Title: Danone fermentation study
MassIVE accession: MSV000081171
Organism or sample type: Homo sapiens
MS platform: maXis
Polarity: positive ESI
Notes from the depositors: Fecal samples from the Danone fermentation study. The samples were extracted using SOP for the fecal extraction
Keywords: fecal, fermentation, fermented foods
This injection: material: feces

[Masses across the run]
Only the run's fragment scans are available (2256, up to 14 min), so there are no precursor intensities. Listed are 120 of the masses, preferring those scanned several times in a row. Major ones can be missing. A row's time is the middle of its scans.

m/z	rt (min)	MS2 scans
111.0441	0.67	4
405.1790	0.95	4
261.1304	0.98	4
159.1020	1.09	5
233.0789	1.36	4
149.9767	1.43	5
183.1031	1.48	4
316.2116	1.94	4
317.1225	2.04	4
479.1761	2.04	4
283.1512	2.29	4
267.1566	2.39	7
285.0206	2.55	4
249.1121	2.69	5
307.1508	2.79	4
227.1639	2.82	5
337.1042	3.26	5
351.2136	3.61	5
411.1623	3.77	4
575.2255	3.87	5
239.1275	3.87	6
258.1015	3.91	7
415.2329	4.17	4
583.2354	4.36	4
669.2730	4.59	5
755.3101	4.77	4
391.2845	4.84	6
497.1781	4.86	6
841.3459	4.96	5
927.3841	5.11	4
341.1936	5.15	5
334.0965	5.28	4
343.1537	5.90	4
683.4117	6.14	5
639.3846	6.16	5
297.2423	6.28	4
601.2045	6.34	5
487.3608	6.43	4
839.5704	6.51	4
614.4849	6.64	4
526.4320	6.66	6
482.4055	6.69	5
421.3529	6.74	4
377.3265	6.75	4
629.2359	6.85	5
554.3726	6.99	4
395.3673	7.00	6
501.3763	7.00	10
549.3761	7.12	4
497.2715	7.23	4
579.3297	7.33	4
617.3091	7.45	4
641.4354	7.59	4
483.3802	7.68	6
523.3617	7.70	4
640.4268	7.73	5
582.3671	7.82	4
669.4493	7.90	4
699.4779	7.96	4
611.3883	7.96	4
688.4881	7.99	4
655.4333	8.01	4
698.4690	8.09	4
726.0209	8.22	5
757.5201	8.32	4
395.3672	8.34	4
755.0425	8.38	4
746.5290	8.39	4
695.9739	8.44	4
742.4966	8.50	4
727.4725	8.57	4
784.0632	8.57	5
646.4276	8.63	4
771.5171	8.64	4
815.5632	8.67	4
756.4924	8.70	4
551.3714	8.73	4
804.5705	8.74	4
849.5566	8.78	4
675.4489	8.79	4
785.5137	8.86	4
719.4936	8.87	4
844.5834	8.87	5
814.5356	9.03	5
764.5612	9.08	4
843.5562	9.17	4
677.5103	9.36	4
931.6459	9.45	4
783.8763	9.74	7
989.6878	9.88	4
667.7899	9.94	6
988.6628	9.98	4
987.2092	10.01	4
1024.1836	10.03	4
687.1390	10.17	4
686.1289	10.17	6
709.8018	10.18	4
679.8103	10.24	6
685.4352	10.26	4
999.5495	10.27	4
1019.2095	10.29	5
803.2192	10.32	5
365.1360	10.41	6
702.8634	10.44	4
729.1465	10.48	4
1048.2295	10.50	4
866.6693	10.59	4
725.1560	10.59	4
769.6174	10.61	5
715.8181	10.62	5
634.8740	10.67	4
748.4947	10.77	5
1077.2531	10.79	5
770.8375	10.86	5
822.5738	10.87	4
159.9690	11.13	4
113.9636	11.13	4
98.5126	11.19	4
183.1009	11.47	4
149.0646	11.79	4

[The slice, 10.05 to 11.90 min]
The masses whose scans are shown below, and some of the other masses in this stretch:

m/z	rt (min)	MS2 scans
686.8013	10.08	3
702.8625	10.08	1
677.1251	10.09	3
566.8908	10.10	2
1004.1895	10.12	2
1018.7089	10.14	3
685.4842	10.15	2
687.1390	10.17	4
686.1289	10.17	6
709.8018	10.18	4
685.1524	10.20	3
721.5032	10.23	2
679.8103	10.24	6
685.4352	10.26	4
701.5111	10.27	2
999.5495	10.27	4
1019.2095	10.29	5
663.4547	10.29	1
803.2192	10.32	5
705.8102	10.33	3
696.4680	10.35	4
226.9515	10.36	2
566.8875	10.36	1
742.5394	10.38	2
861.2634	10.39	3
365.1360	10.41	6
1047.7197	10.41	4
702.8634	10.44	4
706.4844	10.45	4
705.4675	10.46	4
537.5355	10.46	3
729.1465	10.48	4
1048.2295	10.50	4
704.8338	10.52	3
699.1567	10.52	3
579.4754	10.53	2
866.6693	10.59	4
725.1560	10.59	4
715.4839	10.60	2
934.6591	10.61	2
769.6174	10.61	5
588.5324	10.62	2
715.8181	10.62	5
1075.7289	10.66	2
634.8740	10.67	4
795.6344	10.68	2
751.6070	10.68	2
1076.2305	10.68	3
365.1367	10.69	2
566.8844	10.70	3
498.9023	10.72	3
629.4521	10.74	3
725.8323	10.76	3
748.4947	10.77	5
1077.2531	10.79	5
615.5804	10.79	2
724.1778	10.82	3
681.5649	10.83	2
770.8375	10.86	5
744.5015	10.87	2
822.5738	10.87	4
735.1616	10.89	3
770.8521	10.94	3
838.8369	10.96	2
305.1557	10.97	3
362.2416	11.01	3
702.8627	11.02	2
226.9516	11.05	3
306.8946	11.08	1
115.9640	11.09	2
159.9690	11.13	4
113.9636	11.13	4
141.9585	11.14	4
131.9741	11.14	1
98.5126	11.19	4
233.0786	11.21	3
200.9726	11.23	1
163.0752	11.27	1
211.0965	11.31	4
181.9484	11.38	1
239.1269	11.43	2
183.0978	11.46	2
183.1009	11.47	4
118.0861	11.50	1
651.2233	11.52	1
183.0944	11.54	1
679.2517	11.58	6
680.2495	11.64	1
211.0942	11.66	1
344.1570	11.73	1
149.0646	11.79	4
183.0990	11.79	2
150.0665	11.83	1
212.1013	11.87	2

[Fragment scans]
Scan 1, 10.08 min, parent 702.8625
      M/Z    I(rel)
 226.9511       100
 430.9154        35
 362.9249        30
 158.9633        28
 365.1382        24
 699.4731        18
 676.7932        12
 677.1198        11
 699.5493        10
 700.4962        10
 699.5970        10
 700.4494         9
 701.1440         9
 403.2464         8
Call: Likely salt cluster ion. A better scan would help confirm this.

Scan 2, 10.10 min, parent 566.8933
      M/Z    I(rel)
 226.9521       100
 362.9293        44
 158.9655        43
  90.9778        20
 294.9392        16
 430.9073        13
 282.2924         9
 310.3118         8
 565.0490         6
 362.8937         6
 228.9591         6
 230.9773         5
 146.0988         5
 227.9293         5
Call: Likely salt cluster ion.

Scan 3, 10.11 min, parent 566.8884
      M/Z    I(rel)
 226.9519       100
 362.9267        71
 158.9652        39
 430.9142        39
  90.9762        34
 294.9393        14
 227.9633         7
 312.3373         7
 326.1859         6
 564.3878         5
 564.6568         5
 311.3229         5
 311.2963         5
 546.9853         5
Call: Likely salt cluster ion.

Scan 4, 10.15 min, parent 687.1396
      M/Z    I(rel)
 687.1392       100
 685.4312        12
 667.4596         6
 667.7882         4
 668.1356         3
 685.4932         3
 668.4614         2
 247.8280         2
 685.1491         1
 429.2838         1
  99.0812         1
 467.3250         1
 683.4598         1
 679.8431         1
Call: By mass alone: 99.0812 C6H11O+.

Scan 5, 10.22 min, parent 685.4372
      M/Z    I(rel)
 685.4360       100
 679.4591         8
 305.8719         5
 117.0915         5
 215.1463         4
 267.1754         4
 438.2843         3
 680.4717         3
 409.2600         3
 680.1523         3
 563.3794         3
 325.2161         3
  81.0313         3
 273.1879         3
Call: Ion formula probably C42H63NaO4P+. Another ion of the same compound would help confirm this.

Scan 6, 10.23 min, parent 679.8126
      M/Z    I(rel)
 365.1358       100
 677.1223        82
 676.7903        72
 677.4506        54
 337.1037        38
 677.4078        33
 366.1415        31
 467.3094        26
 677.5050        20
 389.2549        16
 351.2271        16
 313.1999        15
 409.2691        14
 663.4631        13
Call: Unassigned.

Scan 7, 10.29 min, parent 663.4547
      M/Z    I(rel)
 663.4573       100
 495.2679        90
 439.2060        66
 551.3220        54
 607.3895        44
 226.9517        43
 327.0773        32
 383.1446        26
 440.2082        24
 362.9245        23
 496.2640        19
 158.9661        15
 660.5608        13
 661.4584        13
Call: Tentatively Tris(2,4-di-tert-butylphenyl)phosphate, CC(C)(C)c1ccc(OP(=O)(Oc2ccc(C(C)(C)C)cc2C(C)(C)C)Oc2ccc(C(C)(C)C)cc2C(C)(C)C)c(C(C)(C)C)c1 or a related isomer (C42H63O4P, [M+H]+).

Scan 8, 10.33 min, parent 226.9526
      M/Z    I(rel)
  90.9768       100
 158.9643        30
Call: Likely salt cluster ion.

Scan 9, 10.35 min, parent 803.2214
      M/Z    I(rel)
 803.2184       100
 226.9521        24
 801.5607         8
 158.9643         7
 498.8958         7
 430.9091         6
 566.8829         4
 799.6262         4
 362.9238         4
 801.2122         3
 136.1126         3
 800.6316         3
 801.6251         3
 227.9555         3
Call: By mass alone: 136.1126 C9H14N+.

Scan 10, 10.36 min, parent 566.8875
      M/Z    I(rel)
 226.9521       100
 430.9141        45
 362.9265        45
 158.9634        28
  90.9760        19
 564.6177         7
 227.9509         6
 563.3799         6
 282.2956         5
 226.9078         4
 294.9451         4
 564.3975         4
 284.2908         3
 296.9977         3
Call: Likely salt cluster ion.

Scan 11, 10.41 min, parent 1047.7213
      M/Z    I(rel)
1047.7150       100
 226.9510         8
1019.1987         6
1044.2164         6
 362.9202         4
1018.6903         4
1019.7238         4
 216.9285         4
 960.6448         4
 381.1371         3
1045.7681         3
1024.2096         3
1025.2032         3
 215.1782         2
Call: Neutral losses: CO to 1019.7238.

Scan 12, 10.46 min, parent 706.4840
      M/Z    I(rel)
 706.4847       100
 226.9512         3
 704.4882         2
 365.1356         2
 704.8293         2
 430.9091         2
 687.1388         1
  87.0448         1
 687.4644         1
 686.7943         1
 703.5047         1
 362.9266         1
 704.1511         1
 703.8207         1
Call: By mass alone: 87.0448 C4H7O2+.

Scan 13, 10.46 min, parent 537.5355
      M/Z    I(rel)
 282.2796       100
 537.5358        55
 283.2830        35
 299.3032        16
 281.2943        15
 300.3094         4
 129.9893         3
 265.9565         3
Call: Tentatively N-[2-(hexadecanoylamino)ethyl]hexadecanamide, CCCCCCCCCCCCCCCC(=O)NCCNC(=O)CCCCCCCCCCCCCCC or a related isomer (C34H68N2O2, [M+H]+). A better scan would help confirm this.
Assigned peaks: m/z 281.2943 C18H37N2+ | m/z 282.2796 C18H36NO+ | m/z 537.5358 precursor

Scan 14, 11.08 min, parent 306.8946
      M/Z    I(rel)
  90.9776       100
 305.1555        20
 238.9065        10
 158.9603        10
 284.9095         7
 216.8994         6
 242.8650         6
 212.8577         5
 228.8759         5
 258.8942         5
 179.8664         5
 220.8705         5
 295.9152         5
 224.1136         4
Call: Likely inorganic or metal-containing ion. A better scan would help confirm this.

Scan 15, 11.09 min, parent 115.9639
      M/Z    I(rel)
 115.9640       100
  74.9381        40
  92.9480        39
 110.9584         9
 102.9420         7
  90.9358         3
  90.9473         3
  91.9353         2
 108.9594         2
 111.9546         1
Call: Likely inorganic or metal-containing ion.

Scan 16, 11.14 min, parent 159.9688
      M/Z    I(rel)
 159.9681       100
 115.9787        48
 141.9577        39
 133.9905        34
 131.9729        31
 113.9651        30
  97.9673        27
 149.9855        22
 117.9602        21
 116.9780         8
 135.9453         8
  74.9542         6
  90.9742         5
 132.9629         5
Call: Likely inorganic or metal-containing ion.

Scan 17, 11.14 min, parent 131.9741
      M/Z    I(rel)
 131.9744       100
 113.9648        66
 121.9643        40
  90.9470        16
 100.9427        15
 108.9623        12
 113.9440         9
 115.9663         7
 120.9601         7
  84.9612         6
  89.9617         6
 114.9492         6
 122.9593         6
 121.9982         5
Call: Likely inorganic or metal-containing ion.

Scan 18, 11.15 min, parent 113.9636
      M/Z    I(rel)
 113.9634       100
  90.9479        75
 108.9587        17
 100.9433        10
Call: Likely iron adduct ion: FeC2H4NO+.

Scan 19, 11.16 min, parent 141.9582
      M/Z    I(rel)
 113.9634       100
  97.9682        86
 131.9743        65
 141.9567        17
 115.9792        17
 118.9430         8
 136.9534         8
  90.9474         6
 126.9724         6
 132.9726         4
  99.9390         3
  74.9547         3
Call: Likely inorganic or metal-containing ion.

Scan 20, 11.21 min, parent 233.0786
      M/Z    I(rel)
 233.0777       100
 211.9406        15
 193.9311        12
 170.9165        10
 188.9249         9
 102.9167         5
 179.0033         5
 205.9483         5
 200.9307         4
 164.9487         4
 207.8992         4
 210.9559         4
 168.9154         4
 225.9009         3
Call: Ion formula probably C11H14NaO4+. Another ion of the same compound would help confirm this.

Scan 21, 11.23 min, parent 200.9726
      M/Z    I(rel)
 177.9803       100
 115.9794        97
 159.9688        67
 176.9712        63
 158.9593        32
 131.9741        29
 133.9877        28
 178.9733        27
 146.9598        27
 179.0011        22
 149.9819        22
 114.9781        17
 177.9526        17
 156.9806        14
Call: Likely inorganic or metal-containing ion.

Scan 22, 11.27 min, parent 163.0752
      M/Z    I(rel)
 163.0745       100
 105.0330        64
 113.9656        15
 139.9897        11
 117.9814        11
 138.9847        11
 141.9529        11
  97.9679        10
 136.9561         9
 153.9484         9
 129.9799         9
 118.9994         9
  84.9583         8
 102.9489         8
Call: C10H11O2+; most likely C10H10O2 as [M+H]+. No structure assigned.

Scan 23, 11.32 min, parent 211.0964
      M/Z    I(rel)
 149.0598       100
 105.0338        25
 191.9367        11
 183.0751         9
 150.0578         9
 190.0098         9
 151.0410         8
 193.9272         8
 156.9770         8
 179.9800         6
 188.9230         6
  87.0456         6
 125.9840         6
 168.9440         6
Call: Tentatively 2-(2-Hydroxyethoxy)ethyl benzoate, O=C(OCCOCCO)c1ccccc1 (C11H14O4, [M+H]+).
Assigned peaks: m/z 105.0338 C7H5O+ | m/z 149.0598 C9H9O2+
Ranked candidates for C11H14O4 [M+H]+: 2-(2-Hydroxyethoxy)ethyl benzoate, O=C(OCCOCCO)c1ccccc1: 0.56 | 2-hydroxyethyl 4-ethoxybenzoate, CCOc1ccc(C(=O)OCCO)cc1 (in silico): 0.03 | none of these: 0.41

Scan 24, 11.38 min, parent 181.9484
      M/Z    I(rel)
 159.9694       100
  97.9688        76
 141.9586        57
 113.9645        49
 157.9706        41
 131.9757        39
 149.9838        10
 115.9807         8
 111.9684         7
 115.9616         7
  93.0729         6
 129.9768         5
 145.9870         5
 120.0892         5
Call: Likely inorganic or metal-containing ion.

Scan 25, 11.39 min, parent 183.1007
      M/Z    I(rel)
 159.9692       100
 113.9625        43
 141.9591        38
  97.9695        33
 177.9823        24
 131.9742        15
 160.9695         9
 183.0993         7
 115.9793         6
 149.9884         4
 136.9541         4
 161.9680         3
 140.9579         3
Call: Likely inorganic or metal-containing ion.

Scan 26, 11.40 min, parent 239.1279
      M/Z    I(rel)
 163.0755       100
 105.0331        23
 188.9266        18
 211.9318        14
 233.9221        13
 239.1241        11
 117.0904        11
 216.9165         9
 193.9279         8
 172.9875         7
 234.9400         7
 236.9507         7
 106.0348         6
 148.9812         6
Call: C13H19O4+; most likely C13H18O4 as [M+H]+. No structure assigned. Likely class: Benzene and substituted derivatives.
Assigned peaks: m/z 105.0331 C7H5O+ | m/z 117.0904 C6H13O2+ | m/z 163.0755 C10H11O2+
Ranked candidates for C13H18O4 [M+H]+: 1-(2-hydroxypropoxy)propan-2-yl benzoate, CC(O)COCC(C)OC(=O)c1ccccc1: 0.26 | 1-(1-hydroxypropan-2-yloxy)propan-2-yl benzoate, CC(CO)OCC(C)OC(=O)c1ccccc1: 0.06 | none of these: 0.68

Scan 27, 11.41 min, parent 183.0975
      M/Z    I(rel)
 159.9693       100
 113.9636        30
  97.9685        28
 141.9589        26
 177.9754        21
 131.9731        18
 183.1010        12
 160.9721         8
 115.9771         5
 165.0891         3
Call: Likely inorganic or metal-containing ion.

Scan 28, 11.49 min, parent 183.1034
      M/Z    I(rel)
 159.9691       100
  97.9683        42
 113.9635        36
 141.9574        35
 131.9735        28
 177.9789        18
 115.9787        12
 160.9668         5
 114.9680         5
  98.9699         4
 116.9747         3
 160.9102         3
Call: Likely inorganic or metal-containing ion.

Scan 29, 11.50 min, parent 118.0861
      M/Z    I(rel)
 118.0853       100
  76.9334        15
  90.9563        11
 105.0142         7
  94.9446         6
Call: Ion formula C5H12NO2+; adduct and structure open.

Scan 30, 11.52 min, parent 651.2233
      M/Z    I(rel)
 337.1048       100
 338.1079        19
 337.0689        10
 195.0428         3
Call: Ion formula probably C36H36NaO10+. A better scan would help confirm this.

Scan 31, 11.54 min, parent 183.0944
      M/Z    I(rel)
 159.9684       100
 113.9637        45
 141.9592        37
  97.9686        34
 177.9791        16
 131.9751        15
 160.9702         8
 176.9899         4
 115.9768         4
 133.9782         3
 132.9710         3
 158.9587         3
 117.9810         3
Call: Likely inorganic or metal-containing ion.

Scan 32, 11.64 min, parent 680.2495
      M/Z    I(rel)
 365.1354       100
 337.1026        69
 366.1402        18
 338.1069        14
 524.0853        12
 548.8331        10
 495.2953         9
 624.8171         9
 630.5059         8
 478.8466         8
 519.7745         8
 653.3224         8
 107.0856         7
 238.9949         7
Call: Ion formula probably C35H35N8O5S+. What was isolated is the M+1 isotope of that ion.

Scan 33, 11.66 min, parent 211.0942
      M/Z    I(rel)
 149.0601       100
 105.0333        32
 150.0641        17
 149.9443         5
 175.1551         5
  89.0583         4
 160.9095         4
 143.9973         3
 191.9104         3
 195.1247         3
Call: Ion formula probably C9H16NaO4+. A better scan would help confirm this.

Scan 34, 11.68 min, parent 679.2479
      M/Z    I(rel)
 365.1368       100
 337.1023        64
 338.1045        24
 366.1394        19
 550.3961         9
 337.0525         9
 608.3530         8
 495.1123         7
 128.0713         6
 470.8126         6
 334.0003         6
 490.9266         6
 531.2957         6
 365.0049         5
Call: Ion formula probably C35H35N8O5S+. A better scan would help confirm this.
Assigned peaks: m/z 128.0713 C6H10NO2+ | m/z 495.1123 C27H19N4O4S+ | m/z 531.2957 C32H35N8+
Ranked candidates for C35H34N8O5S [M+H]+: [C-]#[N+]C(=Cc1cc2c(s1)-c1ccc(N(C)CCOC(=O)NCc3ccc(COc4nc(N)nc5nc[nH]c45)cc3)cc1C2(C)C)C(=O)OC: 0.19 | COC(=O)C(C#N)=Cc1cc2c(s1)-c1ccc(N(C)CCOC(=O)NCc3ccc(COc4nc(N)nc5nc[nH]c45)cc3)cc1C2(C)C: 0.09 | none of these: 0.72

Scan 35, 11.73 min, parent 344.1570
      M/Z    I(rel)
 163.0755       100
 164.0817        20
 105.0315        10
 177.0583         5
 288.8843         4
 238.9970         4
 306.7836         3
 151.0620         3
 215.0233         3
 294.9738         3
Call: Tentatively Di(propylene glycol) dibenzoate, CC(COCC(C)OC(=O)c1ccccc1)OC(=O)c1ccccc1 (C20H22O5, [M+H]+). Likely class: Benzene and substituted derivatives. What was isolated is the M+1 isotope of that ion.

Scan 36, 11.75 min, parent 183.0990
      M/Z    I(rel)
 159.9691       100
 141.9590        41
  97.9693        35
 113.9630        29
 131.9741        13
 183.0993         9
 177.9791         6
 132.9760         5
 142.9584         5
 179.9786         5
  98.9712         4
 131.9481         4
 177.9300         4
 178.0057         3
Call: Likely inorganic or metal-containing ion.

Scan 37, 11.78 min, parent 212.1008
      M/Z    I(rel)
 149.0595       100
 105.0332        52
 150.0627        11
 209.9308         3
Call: Likely 2-(2-Hydroxyethoxy)ethyl benzoate, O=C(OCCOCCO)c1ccccc1 (C11H14O4, [M+H]+). Likely class: Benzene and substituted derivatives. What was isolated is the M+1 isotope of that ion.

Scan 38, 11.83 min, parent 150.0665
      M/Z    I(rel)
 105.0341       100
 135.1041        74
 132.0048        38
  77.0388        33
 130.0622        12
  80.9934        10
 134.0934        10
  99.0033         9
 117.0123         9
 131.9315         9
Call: Ion formula probably C7H8N3O+. A better scan would help confirm this.

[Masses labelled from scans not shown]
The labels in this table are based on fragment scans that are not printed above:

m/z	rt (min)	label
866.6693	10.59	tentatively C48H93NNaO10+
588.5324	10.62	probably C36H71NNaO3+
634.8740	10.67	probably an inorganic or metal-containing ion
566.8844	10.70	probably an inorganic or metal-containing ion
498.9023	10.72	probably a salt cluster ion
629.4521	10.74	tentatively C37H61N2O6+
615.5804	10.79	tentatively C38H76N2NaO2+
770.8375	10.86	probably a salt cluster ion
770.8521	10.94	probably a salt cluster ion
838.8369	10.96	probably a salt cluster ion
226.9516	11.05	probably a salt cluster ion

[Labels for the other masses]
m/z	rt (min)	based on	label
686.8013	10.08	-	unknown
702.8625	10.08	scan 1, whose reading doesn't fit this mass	unknown
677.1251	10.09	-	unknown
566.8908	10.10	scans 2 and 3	probably a salt cluster ion
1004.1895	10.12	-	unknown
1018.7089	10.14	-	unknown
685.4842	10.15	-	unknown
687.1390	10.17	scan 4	unknown
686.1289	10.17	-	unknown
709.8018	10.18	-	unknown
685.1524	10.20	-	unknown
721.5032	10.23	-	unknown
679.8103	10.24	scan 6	unknown
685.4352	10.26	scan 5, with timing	probably [M+Na]+ of the molecule that gives 663.4547 (tentatively Tris(2,4-di-tert-butylphenyl)phosphate or an isomer), usually a lab contaminant
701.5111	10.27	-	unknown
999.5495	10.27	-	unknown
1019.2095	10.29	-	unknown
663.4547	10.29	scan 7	tentatively Tris(2,4-di-tert-butylphenyl)phosphate or an isomer, C42H63O4P [M+H]+, usually a lab contaminant
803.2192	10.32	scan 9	unknown
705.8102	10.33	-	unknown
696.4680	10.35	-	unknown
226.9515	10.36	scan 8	probably a salt cluster ion
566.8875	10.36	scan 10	probably a salt cluster ion
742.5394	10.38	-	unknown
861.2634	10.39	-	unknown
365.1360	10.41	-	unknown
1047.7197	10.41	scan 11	unknown
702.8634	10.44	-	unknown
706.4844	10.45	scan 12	unknown
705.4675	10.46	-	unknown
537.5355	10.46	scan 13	tentatively N-[2-(hexadecanoylamino)ethyl]hexadecanamide or an isomer, C34H68N2O2 [M+H]+, usually a lab contaminant
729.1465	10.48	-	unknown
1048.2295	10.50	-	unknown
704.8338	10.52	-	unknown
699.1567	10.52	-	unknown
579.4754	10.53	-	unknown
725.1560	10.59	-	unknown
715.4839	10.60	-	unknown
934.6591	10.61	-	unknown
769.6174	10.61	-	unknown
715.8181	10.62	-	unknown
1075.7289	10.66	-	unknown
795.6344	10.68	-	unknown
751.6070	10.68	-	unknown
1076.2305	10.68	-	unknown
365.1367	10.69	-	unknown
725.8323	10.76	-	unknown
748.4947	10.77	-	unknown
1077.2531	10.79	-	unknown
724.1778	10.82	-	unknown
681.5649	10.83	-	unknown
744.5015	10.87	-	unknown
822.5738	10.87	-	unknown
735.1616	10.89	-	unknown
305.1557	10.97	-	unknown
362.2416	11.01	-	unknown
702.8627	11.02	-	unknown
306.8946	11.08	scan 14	probably an inorganic or metal-containing ion
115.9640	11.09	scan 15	probably an inorganic or metal-containing ion
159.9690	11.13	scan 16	probably an inorganic or metal-containing ion
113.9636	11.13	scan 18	probably an iron adduct ion
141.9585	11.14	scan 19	probably an inorganic or metal-containing ion
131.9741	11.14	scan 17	probably an inorganic or metal-containing ion
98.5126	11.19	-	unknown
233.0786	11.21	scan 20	tentatively C11H14NaO4+
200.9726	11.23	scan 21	probably an inorganic or metal-containing ion
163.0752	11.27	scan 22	probably C10H10O2 [M+H]+
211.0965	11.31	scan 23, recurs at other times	tentatively 2-(2-Hydroxyethoxy)ethyl benzoate, C11H14O4 [M+H]+, usually a lab contaminant (perhaps background, or a peak's tail)
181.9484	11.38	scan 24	probably an inorganic or metal-containing ion
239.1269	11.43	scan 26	probably C13H18O4 [M+H]+
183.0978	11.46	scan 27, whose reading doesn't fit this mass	unknown
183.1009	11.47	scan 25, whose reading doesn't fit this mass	unknown
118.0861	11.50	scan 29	probably C5H12NO2+
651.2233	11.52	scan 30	tentatively C36H36NaO10+
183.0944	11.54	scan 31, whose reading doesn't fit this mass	unknown
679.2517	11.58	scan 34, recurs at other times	tentatively C35H35N8O5S+ (perhaps background, or a peak's tail)
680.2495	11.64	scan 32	perhaps an isotope peak of C35H35N8O5S+
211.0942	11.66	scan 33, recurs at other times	tentatively C9H16NaO4+ (perhaps background, or a peak's tail)
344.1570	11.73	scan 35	perhaps an isotope peak of C20H23O5+
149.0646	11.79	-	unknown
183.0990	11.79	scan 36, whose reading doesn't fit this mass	unknown
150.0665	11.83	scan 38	tentatively C7H8N3O+
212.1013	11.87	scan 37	perhaps an isotope peak of C11H15O4+

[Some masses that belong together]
- At 10.29 min, 2 masses probably come from one molecule, tentatively Tris(2,4-di-tert-butylphenyl)phosphate or an isomer (C42H63O4P), usually a lab contaminant: 663.4547 [M+H]+ and 685.4352 [M+Na]+.